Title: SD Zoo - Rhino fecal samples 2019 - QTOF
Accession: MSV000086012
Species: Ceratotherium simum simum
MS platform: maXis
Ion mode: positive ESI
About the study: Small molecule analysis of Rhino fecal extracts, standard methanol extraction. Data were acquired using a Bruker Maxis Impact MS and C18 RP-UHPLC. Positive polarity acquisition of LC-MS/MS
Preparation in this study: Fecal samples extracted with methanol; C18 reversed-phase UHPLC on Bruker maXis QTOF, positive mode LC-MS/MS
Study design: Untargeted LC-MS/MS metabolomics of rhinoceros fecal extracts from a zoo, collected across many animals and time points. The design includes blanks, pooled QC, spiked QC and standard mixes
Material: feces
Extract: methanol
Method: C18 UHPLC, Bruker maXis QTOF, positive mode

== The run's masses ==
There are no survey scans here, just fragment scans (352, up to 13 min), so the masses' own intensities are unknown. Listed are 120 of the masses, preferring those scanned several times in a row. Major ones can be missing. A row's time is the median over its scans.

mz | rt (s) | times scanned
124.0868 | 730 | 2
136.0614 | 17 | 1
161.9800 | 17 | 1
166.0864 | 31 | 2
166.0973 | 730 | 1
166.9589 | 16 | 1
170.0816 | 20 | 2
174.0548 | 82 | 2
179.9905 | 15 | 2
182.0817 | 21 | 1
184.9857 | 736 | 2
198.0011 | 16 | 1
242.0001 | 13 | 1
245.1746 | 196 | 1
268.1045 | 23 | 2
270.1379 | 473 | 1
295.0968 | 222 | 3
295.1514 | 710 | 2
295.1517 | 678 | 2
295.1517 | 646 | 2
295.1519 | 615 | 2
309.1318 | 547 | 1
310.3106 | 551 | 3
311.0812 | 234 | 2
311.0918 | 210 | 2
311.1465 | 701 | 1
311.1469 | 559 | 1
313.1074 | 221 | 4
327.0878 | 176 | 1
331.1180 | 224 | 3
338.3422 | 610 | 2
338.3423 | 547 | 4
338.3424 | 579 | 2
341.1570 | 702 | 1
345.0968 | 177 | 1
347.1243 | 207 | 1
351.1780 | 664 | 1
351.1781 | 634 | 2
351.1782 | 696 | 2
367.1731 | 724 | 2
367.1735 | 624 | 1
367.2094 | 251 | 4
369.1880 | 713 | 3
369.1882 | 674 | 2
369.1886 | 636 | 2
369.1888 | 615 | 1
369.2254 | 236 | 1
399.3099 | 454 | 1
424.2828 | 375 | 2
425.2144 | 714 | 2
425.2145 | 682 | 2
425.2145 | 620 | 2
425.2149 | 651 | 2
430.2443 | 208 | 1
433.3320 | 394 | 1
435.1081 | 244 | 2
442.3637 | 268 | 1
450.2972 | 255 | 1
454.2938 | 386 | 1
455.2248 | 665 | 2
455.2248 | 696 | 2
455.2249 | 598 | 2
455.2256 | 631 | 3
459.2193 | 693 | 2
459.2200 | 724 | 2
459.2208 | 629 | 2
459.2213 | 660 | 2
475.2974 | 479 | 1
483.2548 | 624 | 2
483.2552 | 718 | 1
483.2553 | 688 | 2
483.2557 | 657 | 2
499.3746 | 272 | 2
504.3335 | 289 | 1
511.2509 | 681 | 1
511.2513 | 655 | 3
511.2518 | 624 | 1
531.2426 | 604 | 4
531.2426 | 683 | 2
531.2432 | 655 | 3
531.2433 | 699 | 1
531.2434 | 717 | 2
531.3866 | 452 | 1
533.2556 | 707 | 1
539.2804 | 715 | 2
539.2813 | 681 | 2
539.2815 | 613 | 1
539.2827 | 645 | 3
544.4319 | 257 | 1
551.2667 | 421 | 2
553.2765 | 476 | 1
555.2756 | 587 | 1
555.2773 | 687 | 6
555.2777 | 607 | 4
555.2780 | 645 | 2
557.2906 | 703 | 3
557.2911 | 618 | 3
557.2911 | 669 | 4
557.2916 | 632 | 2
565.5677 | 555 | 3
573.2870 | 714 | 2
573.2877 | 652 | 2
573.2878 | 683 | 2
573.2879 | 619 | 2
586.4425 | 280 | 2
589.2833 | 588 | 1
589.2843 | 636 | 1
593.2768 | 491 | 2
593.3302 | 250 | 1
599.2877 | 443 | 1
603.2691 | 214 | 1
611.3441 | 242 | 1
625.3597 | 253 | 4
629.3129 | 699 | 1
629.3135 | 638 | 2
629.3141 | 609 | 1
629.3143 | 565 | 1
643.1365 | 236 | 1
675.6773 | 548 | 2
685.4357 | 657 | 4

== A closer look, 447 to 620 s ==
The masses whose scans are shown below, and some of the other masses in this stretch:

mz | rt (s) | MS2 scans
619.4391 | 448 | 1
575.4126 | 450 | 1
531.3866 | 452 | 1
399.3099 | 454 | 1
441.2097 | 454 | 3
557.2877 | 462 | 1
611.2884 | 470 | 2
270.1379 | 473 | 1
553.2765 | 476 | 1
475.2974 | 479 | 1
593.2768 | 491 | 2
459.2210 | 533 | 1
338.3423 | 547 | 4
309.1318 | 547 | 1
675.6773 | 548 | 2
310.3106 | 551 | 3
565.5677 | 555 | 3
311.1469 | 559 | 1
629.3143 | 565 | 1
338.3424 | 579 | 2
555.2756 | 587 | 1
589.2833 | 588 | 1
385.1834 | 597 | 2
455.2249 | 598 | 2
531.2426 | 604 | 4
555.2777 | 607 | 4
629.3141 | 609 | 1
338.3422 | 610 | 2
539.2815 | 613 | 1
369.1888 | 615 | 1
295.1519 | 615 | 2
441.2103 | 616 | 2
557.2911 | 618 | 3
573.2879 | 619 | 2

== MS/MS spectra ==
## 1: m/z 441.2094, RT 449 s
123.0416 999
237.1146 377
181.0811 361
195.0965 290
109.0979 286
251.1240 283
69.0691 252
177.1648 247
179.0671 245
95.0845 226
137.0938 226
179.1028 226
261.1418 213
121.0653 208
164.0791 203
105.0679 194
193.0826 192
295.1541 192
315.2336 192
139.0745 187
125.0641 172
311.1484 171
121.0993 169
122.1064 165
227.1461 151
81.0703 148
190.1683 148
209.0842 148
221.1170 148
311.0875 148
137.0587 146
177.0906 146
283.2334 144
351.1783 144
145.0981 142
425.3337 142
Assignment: C20H34NaO9+; most likely C20H34O9 as [M+Na]+. No structure assigned. This scan alone may not settle the call. (p = 0.80).
Fragment ions:
  251.1240 C12H20NaO4+ loss of C8H14O5
  221.1170 C13H17O3+
  179.1028 C9H16NaO2+
  177.1648 C13H21+
  177.0906 C11H13O2+
  139.0745 C8H11O2+
  137.0938 C7H14NaO+
  95.0845 C7H11+
  81.0703 C6H9+
  69.0691 C5H9+

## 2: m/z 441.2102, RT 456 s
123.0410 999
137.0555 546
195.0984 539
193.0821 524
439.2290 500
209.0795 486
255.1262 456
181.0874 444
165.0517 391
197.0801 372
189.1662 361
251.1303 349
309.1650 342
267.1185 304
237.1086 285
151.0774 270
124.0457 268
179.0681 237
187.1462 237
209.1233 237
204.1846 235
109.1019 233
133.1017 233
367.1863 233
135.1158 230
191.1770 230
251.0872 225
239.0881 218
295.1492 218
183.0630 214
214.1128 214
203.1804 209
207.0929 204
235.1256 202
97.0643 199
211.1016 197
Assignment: C20H34NaO9+; most likely C20H34O9 as [M+Na]+. No structure assigned. This scan alone may not settle the call. (p = 0.76).
Fragment ions:
  309.1650 C15H26NaO5+ loss of C5H8O4
  267.1185 C12H20NaO5+ loss of C8H14O4
  251.0872 C11H16NaO5+ loss of C9H18O4
  239.0881 C10H16NaO5+
  203.1804 C15H23+
  165.0517 C7H10NaO3+
  135.1158 C10H15+
  133.1017 C10H13+
  109.1019 C8H13+
  97.0643 C6H9O+

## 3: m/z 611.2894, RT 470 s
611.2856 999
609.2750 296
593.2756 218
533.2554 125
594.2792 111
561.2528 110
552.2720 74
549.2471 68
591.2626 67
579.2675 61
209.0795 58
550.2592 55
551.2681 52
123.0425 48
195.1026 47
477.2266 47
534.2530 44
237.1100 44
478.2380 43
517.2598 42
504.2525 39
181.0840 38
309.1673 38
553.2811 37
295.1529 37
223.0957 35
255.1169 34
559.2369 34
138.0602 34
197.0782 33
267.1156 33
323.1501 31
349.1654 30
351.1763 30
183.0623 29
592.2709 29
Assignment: C35H39N4O6+; most likely C35H38N4O6 as [M+H]+. No structure assigned. (p = 0.72). Class: Tetrapyrroles and derivatives.
Fragment ions:
  611.2856 precursor
  593.2756 C35H37N4O5+ loss of H2O
  561.2528 C34H33N4O4+
  559.2369 C34H31N4O4+
  553.2811 C33H37N4O4+ loss of C2H2O2
  551.2681 C33H35N4O4+ loss of C2H4O2
  549.2471 C33H33N4O4+ loss of C2H6O2
  533.2554 C33H33N4O3+ loss of C2H6O3
  478.2380 C32H32NO3+ loss of C3H7N3O3
  351.1763 C26H23O+
  267.1156 C21H15+
  223.0957 C12H15O4+

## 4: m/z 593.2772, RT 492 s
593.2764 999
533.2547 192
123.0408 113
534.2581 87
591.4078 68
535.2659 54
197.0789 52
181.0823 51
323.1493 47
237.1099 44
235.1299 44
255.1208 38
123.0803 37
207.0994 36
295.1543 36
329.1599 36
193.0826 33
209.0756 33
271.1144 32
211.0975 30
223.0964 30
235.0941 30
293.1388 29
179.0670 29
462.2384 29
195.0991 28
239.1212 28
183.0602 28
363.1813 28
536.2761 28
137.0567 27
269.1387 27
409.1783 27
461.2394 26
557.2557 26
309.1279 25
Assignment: Best ion formula, uncertain: C32H42NaO9+. This scan alone may not settle the call. (p = 0.62).
Fragment ions:
  593.2764 precursor
  363.1813 C20H27O6+
  329.1599 C16H25O7+
  323.1493 C17H23O6+
  309.1279 C23H17O+
  293.1388 C16H21O5+
  271.1144 C11H20NaO6+
  269.1387 C14H21O5+
  235.0941 C11H16NaO4+
  223.0964 C12H15O4+
  211.0975 C11H15O4+
  207.0994 C10H16NaO3+
  123.0803 C8H11O+

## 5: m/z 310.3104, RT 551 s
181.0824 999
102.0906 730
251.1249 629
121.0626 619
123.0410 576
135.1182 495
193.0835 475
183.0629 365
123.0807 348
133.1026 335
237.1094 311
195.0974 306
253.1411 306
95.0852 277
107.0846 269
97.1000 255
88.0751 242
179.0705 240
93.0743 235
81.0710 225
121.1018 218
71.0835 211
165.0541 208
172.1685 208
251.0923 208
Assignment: Best ion formula, uncertain: C20H40NO+. Possibly formed in the source. Some main peaks are unassigned, so the spectrum may be mixed.

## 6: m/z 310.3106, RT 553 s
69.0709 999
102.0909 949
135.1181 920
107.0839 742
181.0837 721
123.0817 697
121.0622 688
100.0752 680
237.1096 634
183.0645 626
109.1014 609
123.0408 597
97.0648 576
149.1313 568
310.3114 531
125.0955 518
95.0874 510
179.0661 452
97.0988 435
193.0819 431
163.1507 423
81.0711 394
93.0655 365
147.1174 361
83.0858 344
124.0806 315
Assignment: Best ion formula, uncertain: C20H40NO+. Possibly formed in the source. (p = 0.84).
Fragment ions:
  310.3114 precursor
  149.1313 C11H17+
  147.1174 C11H15+
  135.1181 C10H15+
  125.0955 C8H13O+ loss of C12H27N
  123.0817 C8H11O+
  109.1014 C8H13+
  102.0909 C5H12NO+
  100.0752 C5H10NO+
  97.0648 C6H9O+
  83.0858 C6H11+
  81.0711 C6H9+
  69.0709 C5H9+

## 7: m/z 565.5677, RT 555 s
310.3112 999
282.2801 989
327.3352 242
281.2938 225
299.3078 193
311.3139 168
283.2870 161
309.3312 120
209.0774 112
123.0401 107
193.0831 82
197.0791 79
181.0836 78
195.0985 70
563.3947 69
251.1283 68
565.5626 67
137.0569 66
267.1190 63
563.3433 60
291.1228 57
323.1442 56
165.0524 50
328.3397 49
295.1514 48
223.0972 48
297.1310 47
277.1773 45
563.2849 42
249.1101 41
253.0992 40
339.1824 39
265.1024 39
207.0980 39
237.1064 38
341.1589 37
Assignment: Likely N-[2-(hexadecanoylamino)ethyl]octadecanamide, CCCCCCCCCCCCCCCCCC(=O)NCCNC(=O)CCCCCCCCCCCCCCC or a close isomer (C36H72N2O2, [M+H]+). (p = 0.70).
Fragment ions:
  565.5626 precursor
  327.3352 C20H43N2O+
  310.3112 C20H40NO+
  299.3078 C18H39N2O+
  282.2801 C18H36NO+
  281.2938 C18H37N2+

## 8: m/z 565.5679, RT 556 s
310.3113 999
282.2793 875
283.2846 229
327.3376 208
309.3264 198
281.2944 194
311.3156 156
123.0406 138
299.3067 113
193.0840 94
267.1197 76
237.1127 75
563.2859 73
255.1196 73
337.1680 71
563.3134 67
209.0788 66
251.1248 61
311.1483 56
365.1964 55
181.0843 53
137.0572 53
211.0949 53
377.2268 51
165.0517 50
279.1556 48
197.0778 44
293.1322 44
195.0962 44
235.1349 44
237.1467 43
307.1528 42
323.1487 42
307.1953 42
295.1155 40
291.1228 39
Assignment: Best ion formula, uncertain: C36H73N2O2+. (p = 0.58).
Fragment ions:
  327.3376 C20H43N2O+
  310.3113 C20H40NO+
  309.3264 C20H41N2+
  299.3067 C18H39N2O+
  282.2793 C18H36NO+
  281.2944 C18H37N2+
Structure candidates for C36H72N2O2 [M+H]+, most likely first:
  N-[2-(hexadecanoylamino)ethyl]octadecanamide, CCCCCCCCCCCCCCCCCC(=O)NCCNC(=O)CCCCCCCCCCCCCCC: 0.26
  N-[4-(hexadecanoylamino)butyl]hexadecanamide, CCCCCCCCCCCCCCCC(=O)NCCCCNC(=O)CCCCCCCCCCCCCCC: 0.08
  none of these: 0.66

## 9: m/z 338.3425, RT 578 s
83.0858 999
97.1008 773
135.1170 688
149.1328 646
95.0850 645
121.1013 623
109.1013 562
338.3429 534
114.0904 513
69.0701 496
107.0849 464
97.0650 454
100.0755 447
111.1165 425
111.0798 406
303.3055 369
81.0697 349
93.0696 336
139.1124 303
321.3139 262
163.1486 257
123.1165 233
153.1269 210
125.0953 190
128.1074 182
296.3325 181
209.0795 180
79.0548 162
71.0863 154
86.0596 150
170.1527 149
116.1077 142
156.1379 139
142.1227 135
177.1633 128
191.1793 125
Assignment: C22H44NO+; most likely C22H43NO as [M+H]+. No structure assigned. (p = 0.95). Class: Fatty Acyls.
Fragment ions:
  338.3429 precursor
  321.3139 C22H41O+ loss of NH3
  303.3055 C22H39+ loss of H2O + NH3
  296.3325 C20H42N+ loss of C2H2O
  177.1633 C13H21+
  170.1527 C10H20NO+ loss of C12H24
  163.1486 C12H19+
  156.1379 C9H18NO+ loss of C13H26
  153.1269 C10H17O+ loss of C12H27N
  149.1328 C11H17+
  142.1227 C8H16NO+ loss of C14H28
  139.1124 C9H15O+ loss of C13H29N
  135.1170 C10H15+
  128.1074 C7H14NO+
  125.0953 C8H13O+
  123.1165 C9H15+
  121.1013 C9H13+
  116.1077 C6H14NO+
  114.0904 C6H12NO+
  111.1165 C8H15+
  111.0798 C7H11O+
  109.1013 C8H13+
  107.0849 C8H11+
  100.0755 C5H10NO+
  97.1008 C7H13+
  97.0650 C6H9O+
  95.0850 C7H11+
  93.0696 C7H9+
  86.0596 C4H8NO+
  83.0858 C6H11+
  81.0697 C6H9+
  79.0548 C6H7+
  71.0863 C5H11+
  69.0701 C5H9+

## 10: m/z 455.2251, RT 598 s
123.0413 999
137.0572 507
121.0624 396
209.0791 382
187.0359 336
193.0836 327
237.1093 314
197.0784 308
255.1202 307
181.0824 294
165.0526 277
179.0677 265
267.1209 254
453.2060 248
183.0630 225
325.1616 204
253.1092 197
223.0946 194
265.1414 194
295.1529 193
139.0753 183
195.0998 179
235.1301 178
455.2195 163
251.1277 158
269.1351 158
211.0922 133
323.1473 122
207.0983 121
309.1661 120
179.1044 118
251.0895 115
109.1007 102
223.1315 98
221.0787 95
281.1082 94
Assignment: C21H36NaO9+; most likely C21H36O9 as [M+Na]+. No structure assigned. (p = 0.87).
Fragment ions:
  325.1616 C15H26NaO6+ loss of C6H10O3
  323.1473 C15H24NaO6+ loss of C6H12O3
  309.1661 C15H26NaO5+ loss of C6H10O4
  269.1351 C12H22NaO5+ loss of C9H14O4
  251.1277 C14H19O4+
  251.0895 C11H16NaO5+
  223.0946 C10H16NaO4+
  221.0787 C10H14NaO4+
  207.0983 C10H16NaO3+
  179.1044 C9H16NaO2+
  165.0526 C7H10NaO3+
  139.0753 C8H11O2+
  109.1007 C8H13+

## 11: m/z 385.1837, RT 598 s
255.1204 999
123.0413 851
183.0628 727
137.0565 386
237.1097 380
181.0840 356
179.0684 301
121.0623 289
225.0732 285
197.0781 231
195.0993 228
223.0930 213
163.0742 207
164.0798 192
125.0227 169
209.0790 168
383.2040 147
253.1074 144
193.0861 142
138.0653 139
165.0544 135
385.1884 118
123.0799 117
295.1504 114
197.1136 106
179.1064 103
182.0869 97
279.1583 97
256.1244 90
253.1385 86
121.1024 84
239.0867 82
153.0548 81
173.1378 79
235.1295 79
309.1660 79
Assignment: Best ion formula, uncertain: C17H30NaO8+. (p = 0.60).
Fragment ions:
  309.1660 C15H26NaO5+ loss of C2H4O3
  225.0732 C9H14NaO5+ loss of C8H16O3
  223.0930 C10H16NaO4+ loss of C7H14O4
  197.1136 C9H18NaO3+ loss of C8H12O5
  179.1064 C11H15O2+
  165.0544 C9H9O3+
  153.0548 C8H9O3+
  125.0227 C6H5O3+
  123.0799 C8H11O+
  121.1024 C9H13+

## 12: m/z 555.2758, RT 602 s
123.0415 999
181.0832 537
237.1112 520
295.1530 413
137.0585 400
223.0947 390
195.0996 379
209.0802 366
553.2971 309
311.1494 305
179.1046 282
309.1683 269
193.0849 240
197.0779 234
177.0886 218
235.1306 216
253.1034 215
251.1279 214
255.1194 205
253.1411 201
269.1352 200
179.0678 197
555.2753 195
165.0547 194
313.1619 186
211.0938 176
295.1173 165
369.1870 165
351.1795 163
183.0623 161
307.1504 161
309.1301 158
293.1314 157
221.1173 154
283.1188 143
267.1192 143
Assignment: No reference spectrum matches. Tentative formulas, best first: C26H44NaO11+ 0.09.

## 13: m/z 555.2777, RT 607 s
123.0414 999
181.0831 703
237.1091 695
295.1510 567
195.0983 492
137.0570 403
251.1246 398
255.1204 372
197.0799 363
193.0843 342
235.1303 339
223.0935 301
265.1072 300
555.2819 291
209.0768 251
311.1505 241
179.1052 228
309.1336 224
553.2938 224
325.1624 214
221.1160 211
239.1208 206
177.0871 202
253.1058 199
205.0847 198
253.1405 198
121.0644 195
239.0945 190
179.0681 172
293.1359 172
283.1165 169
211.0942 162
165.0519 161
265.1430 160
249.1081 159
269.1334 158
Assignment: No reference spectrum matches. Tentative formulas, best first: C26H44NaO11+ 0.13.

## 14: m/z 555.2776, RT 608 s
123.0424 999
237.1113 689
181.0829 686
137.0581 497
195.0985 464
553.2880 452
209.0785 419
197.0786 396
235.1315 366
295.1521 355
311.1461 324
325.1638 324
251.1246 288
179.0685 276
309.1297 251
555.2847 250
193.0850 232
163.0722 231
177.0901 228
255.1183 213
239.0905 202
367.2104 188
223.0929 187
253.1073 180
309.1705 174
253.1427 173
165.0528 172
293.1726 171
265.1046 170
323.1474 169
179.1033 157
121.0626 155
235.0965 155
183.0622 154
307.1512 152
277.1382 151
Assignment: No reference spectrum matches. Tentative formulas, best first: C26H44NaO11+ 0.12.

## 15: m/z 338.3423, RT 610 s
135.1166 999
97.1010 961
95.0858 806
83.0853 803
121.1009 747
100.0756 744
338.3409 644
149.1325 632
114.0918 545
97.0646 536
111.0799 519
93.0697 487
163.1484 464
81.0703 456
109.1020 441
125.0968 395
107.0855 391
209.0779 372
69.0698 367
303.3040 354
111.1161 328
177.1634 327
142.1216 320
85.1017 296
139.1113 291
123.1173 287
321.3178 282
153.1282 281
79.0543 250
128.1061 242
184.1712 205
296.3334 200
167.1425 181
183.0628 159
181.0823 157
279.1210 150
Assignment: C22H44NO+; most likely C22H43NO as [M+H]+. No structure assigned. (p = 0.95). Class: Fatty Acyls.
Fragment ions:
  338.3409 precursor
  303.3040 C22H39+ loss of H2O + NH3
  296.3334 C20H42N+ loss of C2H2O
  177.1634 C13H21+
  167.1425 C11H19O+ loss of C11H25N
  163.1484 C12H19+
  153.1282 C10H17O+ loss of C12H27N
  149.1325 C11H17+
  142.1216 C8H16NO+ loss of C14H28
  139.1113 C9H15O+ loss of C13H29N
  135.1166 C10H15+
  128.1061 C7H14NO+
  125.0968 C8H13O+
  123.1173 C9H15+
  121.1009 C9H13+
  114.0918 C6H12NO+
  111.1161 C8H15+
  111.0799 C7H11O+
  109.1020 C8H13+
  107.0855 C8H11+
  100.0756 C5H10NO+
  97.1010 C7H13+
  97.0646 C6H9O+
  95.0858 C7H11+
  93.0697 C7H9+
  85.1017 C6H13+
  83.0853 C6H11+
  81.0703 C6H9+
  79.0543 C6H7+
  69.0698 C5H9+

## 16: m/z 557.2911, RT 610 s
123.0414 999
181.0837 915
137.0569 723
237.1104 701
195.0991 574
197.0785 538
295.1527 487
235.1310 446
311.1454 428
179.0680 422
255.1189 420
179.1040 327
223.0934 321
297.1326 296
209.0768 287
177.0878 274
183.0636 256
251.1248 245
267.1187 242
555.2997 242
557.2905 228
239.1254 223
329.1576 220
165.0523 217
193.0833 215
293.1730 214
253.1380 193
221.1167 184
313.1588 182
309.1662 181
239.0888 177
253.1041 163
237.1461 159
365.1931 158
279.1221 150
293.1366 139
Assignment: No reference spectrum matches. Tentative formulas, best first: C26H46NaO11+ 0.10.

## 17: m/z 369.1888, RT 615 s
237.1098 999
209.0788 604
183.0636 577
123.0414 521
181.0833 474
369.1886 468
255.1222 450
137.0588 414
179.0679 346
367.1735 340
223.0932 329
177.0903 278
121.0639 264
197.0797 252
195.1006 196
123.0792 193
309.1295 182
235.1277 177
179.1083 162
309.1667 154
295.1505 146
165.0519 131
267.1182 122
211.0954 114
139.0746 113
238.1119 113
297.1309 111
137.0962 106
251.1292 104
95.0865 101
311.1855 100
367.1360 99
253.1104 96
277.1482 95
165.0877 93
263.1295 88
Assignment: Best ion formula, uncertain: C17H30NaO7+. Another ion of the same compound would help confirm this. (p = 0.55).
Fragment ions:
  369.1886 precursor
  311.1855 C17H27O5+
  309.1667 C15H26NaO5+ loss of C2H4O2
  309.1295 C14H22NaO6+ loss of C3H8O
  267.1182 C12H20NaO5+ loss of C5H10O2
  263.1295 C15H19O4+
  251.1292 C14H19O4+
  223.0932 C10H16NaO4+ loss of C7H14O3
  177.0903 C11H13O2+
  165.0877 C8H14NaO2+
  165.0519 C7H10NaO3+
  139.0746 C8H11O2+
  137.0962 C9H13O+
  95.0865 C7H11+

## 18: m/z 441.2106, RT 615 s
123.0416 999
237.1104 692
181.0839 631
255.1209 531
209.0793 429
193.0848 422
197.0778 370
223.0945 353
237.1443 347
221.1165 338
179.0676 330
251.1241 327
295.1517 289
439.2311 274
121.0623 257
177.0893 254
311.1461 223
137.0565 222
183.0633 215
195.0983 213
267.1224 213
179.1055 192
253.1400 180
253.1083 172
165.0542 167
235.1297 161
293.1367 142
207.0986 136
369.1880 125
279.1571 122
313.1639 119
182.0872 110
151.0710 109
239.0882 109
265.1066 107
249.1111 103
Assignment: C20H34NaO9+; most likely C20H34O9 as [M+Na]+. No structure assigned. This scan alone may not settle the call. (p = 0.72).
Fragment ions:
  311.1461 C14H24NaO6+ loss of C6H10O3
  293.1367 C14H22NaO5+ loss of C6H12O4
  279.1571 C14H24NaO4+ loss of C6H10O5
  265.1066 C12H18NaO5+ loss of C8H16O4
  253.1400 C12H22NaO4+ loss of C8H12O5
  253.1083 C13H17O5+
  251.1241 C12H20NaO4+ loss of C8H14O5
  249.1111 C12H18NaO4+ loss of C8H16O5
  239.0882 C10H16NaO5+
  237.1443 C12H22NaO3+
  223.0945 C10H16NaO4+
  207.0986 C10H16NaO3+
  177.0893 C9H14NaO2+
  165.0542 C9H9O3+

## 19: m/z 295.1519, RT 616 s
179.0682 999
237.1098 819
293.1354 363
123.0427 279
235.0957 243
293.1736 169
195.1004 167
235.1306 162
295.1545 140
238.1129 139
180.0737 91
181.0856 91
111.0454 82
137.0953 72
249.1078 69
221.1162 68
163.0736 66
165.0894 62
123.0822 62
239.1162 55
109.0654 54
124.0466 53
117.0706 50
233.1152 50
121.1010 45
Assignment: Best ion formula, uncertain: C14H24NaO5+. (p = 0.80).
Fragment ions:
  249.1078 C12H18NaO4+ loss of C2H6O
  235.0957 C11H16NaO4+ loss of C3H8O
  233.1152 C12H18NaO3+ loss of C2H6O2
  165.0894 C8H14NaO2+ loss of C6H10O3
  163.0736 C8H12NaO2+ loss of C6H12O3
  137.0953 C9H13O+ loss of C5H11NaO4
  121.1010 C9H13+ loss of C5H11NaO5
  117.0706 C9H9+
  111.0454 C6H7O2+ loss of C8H17NaO3
  109.0654 C7H9O+ loss of C7H15NaO4
Structure candidates for C14H24O5 [M+Na]+, most likely first:
  1,2-bis[(4S)-2,2-dimethyl-1,3-dioxolan-4-yl]but-3-en-2-ol, C=CC(O)(CC1COC(C)(C)O1)C1COC(C)(C)O1: 0.16
  none of these: 0.84

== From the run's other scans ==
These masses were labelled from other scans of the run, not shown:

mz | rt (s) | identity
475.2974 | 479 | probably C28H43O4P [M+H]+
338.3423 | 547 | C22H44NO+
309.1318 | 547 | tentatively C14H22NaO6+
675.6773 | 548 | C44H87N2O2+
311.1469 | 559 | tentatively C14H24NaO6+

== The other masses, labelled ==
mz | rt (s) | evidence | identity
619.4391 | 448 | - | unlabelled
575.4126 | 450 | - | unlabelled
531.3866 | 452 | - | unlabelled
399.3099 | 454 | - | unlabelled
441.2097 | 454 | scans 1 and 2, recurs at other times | probably C20H34O9 [M+Na]+ (perhaps background, or a peak's tail)
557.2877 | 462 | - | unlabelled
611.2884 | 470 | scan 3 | probably C35H38N4O6 [M+H]+
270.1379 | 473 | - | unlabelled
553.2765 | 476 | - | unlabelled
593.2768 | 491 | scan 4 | tentatively C32H42NaO9+
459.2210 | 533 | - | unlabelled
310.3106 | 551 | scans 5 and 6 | tentatively C20H40NO+ (the spectrum may be mixed)
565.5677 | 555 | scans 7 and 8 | likely N-[2-(hexadecanoylamino)ethyl]octadecanamide or an isomer, C36H72N2O2 [M+H]+, usually a lab contaminant
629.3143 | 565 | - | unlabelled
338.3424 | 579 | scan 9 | probably C22H43NO [M+H]+
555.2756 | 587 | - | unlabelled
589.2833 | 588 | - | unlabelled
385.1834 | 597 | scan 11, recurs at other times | tentatively C17H30NaO8+ (perhaps background, or a peak's tail)
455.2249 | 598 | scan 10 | probably C21H36O9 [M+Na]+
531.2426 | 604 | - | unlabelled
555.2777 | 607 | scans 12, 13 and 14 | unlabelled
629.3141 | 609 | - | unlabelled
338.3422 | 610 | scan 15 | probably C22H43NO [M+H]+
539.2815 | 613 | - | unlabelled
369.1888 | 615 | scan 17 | tentatively C17H30NaO7+
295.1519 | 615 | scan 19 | tentatively C14H24NaO5+
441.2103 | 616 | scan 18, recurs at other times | probably C20H34O9 [M+Na]+ (perhaps background, or a peak's tail)
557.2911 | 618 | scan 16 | unlabelled
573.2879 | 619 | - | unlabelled